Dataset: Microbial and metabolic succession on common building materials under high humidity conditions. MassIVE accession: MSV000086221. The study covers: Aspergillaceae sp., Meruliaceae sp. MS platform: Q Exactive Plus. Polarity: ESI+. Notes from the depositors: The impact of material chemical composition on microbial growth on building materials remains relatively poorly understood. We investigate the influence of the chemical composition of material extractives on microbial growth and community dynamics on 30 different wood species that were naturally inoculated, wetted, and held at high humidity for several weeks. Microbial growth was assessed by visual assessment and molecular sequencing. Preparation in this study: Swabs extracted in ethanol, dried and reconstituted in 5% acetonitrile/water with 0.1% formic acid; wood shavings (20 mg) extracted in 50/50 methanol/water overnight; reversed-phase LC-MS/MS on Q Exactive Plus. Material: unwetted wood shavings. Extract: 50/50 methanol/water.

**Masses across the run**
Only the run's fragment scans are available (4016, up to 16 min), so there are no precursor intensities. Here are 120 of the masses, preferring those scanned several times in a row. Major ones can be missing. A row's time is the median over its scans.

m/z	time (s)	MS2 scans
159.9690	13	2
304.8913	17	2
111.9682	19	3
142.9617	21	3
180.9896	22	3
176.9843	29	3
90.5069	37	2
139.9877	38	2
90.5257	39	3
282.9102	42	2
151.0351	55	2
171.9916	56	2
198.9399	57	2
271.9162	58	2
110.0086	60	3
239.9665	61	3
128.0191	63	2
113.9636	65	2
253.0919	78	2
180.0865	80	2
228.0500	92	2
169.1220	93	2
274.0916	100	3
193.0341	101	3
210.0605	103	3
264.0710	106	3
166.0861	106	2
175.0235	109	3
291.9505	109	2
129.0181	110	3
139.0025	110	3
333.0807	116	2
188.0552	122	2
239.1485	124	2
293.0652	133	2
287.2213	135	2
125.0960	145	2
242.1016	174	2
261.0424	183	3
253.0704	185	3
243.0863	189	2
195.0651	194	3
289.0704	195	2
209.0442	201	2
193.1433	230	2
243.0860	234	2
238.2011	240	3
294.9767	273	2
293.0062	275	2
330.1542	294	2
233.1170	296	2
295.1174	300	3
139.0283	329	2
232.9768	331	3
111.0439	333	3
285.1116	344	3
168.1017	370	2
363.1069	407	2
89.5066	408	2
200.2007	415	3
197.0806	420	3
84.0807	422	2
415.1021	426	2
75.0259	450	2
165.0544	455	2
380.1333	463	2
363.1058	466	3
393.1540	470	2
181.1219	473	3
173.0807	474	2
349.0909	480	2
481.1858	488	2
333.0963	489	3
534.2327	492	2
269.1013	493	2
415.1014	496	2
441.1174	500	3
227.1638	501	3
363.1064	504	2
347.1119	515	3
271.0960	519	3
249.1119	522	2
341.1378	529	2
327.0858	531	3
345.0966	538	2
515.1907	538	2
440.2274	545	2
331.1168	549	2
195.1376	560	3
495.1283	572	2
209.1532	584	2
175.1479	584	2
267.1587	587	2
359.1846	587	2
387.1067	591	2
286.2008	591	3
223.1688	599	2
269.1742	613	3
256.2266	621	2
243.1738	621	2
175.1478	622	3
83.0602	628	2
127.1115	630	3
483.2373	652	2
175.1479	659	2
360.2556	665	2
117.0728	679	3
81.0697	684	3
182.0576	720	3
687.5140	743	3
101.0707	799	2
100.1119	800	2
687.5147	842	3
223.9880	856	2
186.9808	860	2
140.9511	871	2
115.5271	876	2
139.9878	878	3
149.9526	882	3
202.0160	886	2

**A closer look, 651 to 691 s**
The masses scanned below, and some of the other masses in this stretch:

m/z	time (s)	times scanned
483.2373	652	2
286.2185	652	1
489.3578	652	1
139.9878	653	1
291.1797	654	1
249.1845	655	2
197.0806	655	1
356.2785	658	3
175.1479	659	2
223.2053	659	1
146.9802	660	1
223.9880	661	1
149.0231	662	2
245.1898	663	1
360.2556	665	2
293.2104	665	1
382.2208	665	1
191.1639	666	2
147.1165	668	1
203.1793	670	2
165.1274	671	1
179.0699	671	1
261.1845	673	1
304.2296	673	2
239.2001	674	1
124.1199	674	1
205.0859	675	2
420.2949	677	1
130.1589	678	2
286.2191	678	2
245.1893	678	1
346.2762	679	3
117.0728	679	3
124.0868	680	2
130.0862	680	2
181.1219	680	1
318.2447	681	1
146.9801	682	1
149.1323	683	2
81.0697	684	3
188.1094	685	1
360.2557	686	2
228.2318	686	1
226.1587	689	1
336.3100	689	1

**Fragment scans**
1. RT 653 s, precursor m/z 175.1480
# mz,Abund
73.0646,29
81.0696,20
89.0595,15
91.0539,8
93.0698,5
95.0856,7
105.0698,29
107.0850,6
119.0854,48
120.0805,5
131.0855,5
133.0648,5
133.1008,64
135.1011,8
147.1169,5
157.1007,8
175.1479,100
Ion formula C13H19+; adduct and structure open.
Peak formulas, by exact mass:
  175.1479 C13H19+ precursor
  147.1169 C11H15+ loss of C2H4
  133.1008 C10H13+ loss of C3H6
  131.0855 C10H11+ loss of C3H8
  119.0854 C9H11+ loss of C4H8
  107.0850 C8H11+ loss of C5H8
  105.0698 C8H9+ loss of C5H10
  95.0856 C7H11+ loss of C6H8
  93.0698 C7H9+ loss of C6H10
  91.0539 C7H7+ loss of C6H12
  81.0696 C6H9+ loss of C7H10

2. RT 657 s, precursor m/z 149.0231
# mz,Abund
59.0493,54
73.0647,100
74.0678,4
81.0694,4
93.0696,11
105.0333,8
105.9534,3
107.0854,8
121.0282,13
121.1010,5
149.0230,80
Ion formula C8H5O3+; adduct and structure open. A better scan would help confirm this. Much of the strong signal is not assigned to this ion.

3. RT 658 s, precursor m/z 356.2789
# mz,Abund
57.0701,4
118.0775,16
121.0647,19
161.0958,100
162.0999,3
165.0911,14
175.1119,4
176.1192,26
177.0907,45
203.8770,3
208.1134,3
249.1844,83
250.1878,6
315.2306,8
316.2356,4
Tentatively 1,4-bis(2-tert-butylperoxypropan-2-yl)benzene, CC(C)(C)OOC(C)(C)c1ccc(C(C)(C)OOC(C)(C)C)cc1 (C20H34O4, [M+NH4]+).
Ranked candidates for C20H34O4 [M+NH4]+:
  1,4-bis(2-tert-butylperoxypropan-2-yl)benzene, CC(C)(C)OOC(C)(C)c1ccc(C(C)(C)OOC(C)(C)C)cc1 0.55
  something else 0.45
Peak formulas, by exact mass:
  177.0907 C11H13O2+
  176.1192 C12H16O+•
  175.1119 C12H15O+
  165.0911 C10H13O2+
  161.0958 C11H13O+
  121.0647 C8H9O+
  118.0775 C9H10+•
  57.0701 C4H9+

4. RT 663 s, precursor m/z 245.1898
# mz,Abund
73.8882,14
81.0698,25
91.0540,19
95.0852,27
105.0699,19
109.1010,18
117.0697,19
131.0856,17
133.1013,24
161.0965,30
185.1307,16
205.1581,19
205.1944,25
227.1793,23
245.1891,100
Ion formula C17H25O+; adduct and structure open.
Peak formulas, by exact mass:
  245.1891 C17H25O+ precursor
  227.1793 C17H23+ loss of H2O
  205.1581 C14H21O+ loss of C3H4
  161.0965 C11H13O+ loss of C6H12
  133.1013 C10H13+
  131.0856 C10H11+
  117.0697 C9H9+
  109.1010 C8H13+
  105.0699 C8H9+
  95.0852 C7H11+
  91.0540 C7H7+
  81.0698 C6H9+

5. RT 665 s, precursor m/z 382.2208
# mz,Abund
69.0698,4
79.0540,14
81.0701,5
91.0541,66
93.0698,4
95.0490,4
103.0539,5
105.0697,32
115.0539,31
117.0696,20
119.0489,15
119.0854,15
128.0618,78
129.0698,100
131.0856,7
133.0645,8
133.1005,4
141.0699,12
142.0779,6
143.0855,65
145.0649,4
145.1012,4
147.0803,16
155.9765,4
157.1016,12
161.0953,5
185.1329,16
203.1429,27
C20H32NO6+; most likely C20H28O6 as [M+NH4]+. No structure assigned.
Peak formulas, by exact mass:
  203.1429 C14H19O+
  185.1329 C14H17+
  161.0953 C11H13O+
  157.1016 C12H13+
  147.0803 C10H11O+
  145.0649 C10H9O+
  143.0855 C11H11+
  141.0699 C11H9+
  133.1005 C10H13+
  133.0645 C9H9O+
  131.0856 C10H11+
  129.0698 C10H9+
  128.0618 C10H8+•
  119.0854 C9H11+
  119.0489 C8H7O+
  117.0696 C9H9+
  115.0539 C9H7+
  105.0697 C8H9+
  103.0539 C8H7+
  95.0490 C6H7O+
  91.0541 C7H7+
  81.0701 C6H9+
  79.0540 C6H7+
  69.0698 C5H9+

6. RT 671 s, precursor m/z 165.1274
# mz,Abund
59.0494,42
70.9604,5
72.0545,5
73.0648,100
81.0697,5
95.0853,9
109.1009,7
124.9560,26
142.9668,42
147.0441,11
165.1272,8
C11H17O+; most likely C11H16O as [M+H]+. No structure assigned.
Peak formulas, by exact mass:
  165.1272 C11H17O+ precursor
  109.1009 C8H13+ loss of C3H4O
  95.0853 C7H11+ loss of C4H6O
  81.0697 C6H9+ loss of C5H8O
  73.0648 C4H9O+ loss of C7H8
  59.0494 C3H7O+

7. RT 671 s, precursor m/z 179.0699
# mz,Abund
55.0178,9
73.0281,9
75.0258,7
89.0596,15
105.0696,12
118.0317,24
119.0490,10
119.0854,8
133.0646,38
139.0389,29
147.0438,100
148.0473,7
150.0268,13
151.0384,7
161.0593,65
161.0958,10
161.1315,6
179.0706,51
Level 3: C10H10O3 | [M+H]+ | Coniferyl aldehyde or isomer | COc1cc(C=CC=O)ccc1O.
Peak formulas, by exact mass:
  179.0706 C10H11O3+ precursor
  161.0593 C10H9O2+ loss of H2O
  147.0438 C9H7O2+ loss of CH4O
  133.0646 C9H9O+ loss of CH2O2
  119.0490 C8H7O+ loss of C2H4O2
  105.0696 C8H9+ loss of C2H2O3
  55.0178 C3H3O+

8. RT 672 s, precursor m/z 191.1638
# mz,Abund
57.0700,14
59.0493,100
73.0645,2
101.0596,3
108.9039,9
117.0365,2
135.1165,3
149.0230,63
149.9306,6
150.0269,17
C10H23O3+; most likely C10H22O3 as [M+H]+. No structure assigned.
Ranked candidates for C10H22O3 [M+H]+:
  1-(1-butoxypropan-2-yloxy)propan-2-ol, CCCCOCC(C)OCC(C)O 0.17
  3-(3-butoxypropoxy)propan-1-ol, CCCCOCCCOCCCO (in silico) 0.03
  something else 0.80
Peak formulas, by exact mass:
  59.0493 C3H7O+
  57.0700 C4H9+

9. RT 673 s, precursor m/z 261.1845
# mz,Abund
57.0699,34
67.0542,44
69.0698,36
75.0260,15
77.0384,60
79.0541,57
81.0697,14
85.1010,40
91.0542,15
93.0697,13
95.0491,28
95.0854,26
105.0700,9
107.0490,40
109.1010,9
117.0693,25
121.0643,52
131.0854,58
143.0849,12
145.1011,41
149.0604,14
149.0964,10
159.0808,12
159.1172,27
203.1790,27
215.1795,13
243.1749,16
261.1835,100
Ion formula C17H25O2+; adduct and structure open.
Peak formulas, by exact mass:
  261.1835 C17H25O2+ precursor
  243.1749 C17H23O+ loss of H2O
  215.1795 C16H23+ loss of CH2O2
  203.1790 C15H23+ loss of C2H2O2
  159.1172 C12H15+
  159.0808 C11H11O+
  149.0964 C10H13O+
  149.0604 C9H9O2+
  145.1011 C11H13+
  143.0849 C11H11+
  131.0854 C10H11+
  121.0643 C8H9O+
  117.0693 C9H9+
  109.1010 C8H13+
  107.0490 C7H7O+
  105.0700 C8H9+
  95.0854 C7H11+
  95.0491 C6H7O+
  93.0697 C7H9+
  91.0542 C7H7+
  85.1010 C6H13+
  81.0697 C6H9+
  79.0541 C6H7+
  77.0384 C6H5+
  69.0698 C5H9+
  67.0542 C5H7+
  57.0699 C4H9+

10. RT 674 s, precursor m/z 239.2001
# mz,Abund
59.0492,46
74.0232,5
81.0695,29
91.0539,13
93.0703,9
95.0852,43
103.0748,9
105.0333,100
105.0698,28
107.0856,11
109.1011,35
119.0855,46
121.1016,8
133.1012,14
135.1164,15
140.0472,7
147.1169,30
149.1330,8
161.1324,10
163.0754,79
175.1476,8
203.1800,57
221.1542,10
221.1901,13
C15H27O2+; most likely C15H26O2 as [M+H]+. No structure assigned.
Peak formulas, by exact mass:
  221.1901 C15H25O+ loss of H2O
  203.1800 C15H23+ loss of 2 H2O
  175.1476 C13H19+
  161.1324 C12H17+
  149.1330 C11H17+ loss of C4H10O2
  135.1164 C10H15+
  121.1016 C9H13+
  119.0855 C9H11+
  109.1011 C8H13+
  107.0856 C8H11+
  105.0698 C8H9+
  103.0748 C5H11O2+
  95.0852 C7H11+
  93.0703 C7H9+
  91.0539 C7H7+
  81.0695 C6H9+
  59.0492 C3H7O+

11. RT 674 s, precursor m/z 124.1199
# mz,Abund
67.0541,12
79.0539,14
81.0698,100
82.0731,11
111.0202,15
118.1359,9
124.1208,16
Ion formula C9H15+; adduct and structure open. The selected precursor is its M+1 isotope peak.

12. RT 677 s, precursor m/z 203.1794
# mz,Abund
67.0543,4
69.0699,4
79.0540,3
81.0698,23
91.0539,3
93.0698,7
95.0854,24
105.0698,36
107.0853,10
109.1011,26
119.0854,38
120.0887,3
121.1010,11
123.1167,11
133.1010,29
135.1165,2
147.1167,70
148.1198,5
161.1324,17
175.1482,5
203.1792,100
Ion formula C15H23+; adduct and structure open.
Peak formulas, by exact mass:
  203.1792 C15H23+ precursor
  175.1482 C13H19+ loss of C2H4
  161.1324 C12H17+ loss of C3H6
  147.1167 C11H15+ loss of C4H8
  133.1010 C10H13+ loss of C5H10
  123.1167 C9H15+ loss of C6H8
  121.1010 C9H13+ loss of C6H10
  119.0854 C9H11+ loss of C6H12
  109.1011 C8H13+ loss of C7H10
  107.0853 C8H11+ loss of C7H12
  105.0698 C8H9+ loss of C7H14
  95.0854 C7H11+
  93.0698 C7H9+
  91.0539 C7H7+
  81.0698 C6H9+
  69.0699 C5H9+
  67.0543 C5H7+

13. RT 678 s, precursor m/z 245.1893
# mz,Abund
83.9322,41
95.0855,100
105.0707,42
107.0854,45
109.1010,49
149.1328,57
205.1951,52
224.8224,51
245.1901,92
Best ion formula, uncertain: C17H25O+.
Ranked candidates for C17H24O [M+H]+:
  CC1=CCC(C2=CC(C)(C)CC(C=O)=C2)C1(C)C 0.12
  CC1=CCC2C(CCC3C(C)=CCCC32C)C1=O 0.05
  something else 0.83
Peak formulas, by exact mass:
  245.1901 C17H25O+ precursor
  149.1328 C11H17+ loss of C6H8O
  109.1010 C8H13+
  107.0854 C8H11+
  105.0707 C8H9+
  95.0855 C7H11+

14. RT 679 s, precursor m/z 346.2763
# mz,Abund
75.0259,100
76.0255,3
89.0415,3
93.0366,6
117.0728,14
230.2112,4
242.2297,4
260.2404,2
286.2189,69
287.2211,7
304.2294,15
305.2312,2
Precursor loses C3H6 to 304.2294. Formula candidates: C19H40NO2S+, score 0.12. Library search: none.

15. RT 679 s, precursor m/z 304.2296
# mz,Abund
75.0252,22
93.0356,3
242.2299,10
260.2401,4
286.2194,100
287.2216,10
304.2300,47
Precursor loses H2O to 286.2194. Formula candidates: C16H34NO2S+, score 0.11. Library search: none.

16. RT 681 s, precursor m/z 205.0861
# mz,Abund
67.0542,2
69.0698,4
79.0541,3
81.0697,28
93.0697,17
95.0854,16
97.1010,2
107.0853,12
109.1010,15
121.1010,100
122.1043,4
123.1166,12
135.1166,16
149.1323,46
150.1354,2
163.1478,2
Best ion formula, uncertain: C12H13O3+. A better scan would help confirm this.
Ranked candidates for C12H12O3 [M+H]+:
  3-(acetoxymethyl)-6-methylbenzofuran, CC(=O)OCc1coc2cc(C)ccc12 0.23
  something else 0.77
Peak formulas, by exact mass:
  121.1010 C9H13+ loss of C3O3
  107.0853 C8H11+ loss of C4H2O3
  93.0697 C7H9+
  81.0697 C6H9+

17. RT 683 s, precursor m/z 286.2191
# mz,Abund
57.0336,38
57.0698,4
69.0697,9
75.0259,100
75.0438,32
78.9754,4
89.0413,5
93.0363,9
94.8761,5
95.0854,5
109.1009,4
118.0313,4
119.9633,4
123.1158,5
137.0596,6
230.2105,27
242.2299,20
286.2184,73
Precursor loses CO2 to 242.2299. Fragments with one fitting formula: 75.0438 C3H7O2+, 69.0697 C5H9+, 57.0336 C3H5O+. No formula scored well. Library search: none.

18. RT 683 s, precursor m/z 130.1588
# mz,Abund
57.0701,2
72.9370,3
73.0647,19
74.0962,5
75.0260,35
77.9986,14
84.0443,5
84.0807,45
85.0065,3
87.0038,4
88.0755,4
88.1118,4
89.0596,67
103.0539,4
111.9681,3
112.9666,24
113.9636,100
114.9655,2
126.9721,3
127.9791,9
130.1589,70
Best ion formula, uncertain: C8H20N+. May be an in-source fragment. Much of the strong signal is not assigned to this ion.

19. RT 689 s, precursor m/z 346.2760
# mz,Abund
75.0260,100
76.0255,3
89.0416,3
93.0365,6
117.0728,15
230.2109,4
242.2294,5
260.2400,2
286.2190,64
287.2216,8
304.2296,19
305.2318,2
Precursor loses C3H6 to 304.2296. Formula candidates: C19H40NO2S+, score 0.75. If right, neutral C19H39NO2S, [M+H]+. If C19H40NO2S+: fragment formulas: 304.2296 C16H34NO2S+, 286.2190 C16H32NOS+, 230.2109 C13H28NO2+, 117.0728 C6H13S+, 93.0365 C3H9OS+, 75.0260 C3H7S+. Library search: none.

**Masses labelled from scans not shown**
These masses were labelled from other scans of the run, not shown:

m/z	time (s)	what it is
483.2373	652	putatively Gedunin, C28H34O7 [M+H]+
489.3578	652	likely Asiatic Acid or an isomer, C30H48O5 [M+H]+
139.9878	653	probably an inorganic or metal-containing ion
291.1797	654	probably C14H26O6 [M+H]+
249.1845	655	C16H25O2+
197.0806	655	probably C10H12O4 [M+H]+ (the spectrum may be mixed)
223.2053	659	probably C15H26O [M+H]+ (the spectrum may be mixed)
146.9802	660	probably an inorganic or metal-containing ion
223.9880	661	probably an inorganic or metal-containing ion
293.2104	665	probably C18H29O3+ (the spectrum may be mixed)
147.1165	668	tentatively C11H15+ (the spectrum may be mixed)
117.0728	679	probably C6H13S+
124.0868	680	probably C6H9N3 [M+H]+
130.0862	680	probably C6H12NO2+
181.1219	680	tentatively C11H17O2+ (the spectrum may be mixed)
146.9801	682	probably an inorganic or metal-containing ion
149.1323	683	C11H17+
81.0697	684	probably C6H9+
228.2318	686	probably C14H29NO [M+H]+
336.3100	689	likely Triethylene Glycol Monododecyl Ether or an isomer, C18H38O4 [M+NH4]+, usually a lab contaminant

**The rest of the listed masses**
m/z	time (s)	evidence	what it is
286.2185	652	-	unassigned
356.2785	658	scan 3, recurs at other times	tentatively 1,4-bis(2-tert-butylperoxypropan-2-yl)benzene, C20H34O4 [M+NH4]+, usually a lab contaminant (perhaps background, or a peak's tail)
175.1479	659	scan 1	C13H19+
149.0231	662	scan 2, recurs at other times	probably C8H5O3+ (the spectrum may be mixed) (perhaps background, or a peak's tail)
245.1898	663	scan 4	C17H25O+
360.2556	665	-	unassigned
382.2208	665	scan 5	probably C20H28O6 [M+NH4]+
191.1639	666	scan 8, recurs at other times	probably C10H22O3 [M+H]+ (perhaps background, or a peak's tail)
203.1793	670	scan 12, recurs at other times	C15H23+ (perhaps background, or a peak's tail)
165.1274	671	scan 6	probably C11H16O [M+H]+
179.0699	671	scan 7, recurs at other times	tentatively Coniferyl aldehyde or an isomer, C10H10O3 [M+H]+ (perhaps background, or a peak's tail)
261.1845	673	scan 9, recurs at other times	C17H25O2+ (perhaps background, or a peak's tail)
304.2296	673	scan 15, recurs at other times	unassigned (perhaps background, or a peak's tail)
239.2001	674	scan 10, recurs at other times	probably C15H26O2 [M+H]+ (perhaps background, or a peak's tail)
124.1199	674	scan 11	perhaps an isotope peak of C9H15+
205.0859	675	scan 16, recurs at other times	tentatively C12H13O3+ (perhaps background, or a peak's tail)
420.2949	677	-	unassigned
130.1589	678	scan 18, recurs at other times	tentatively C8H20N+ (the spectrum may be mixed) (perhaps background, or a peak's tail)
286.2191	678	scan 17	unassigned
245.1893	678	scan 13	tentatively C17H25O+
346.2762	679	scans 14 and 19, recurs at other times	unassigned (perhaps background, or a peak's tail)
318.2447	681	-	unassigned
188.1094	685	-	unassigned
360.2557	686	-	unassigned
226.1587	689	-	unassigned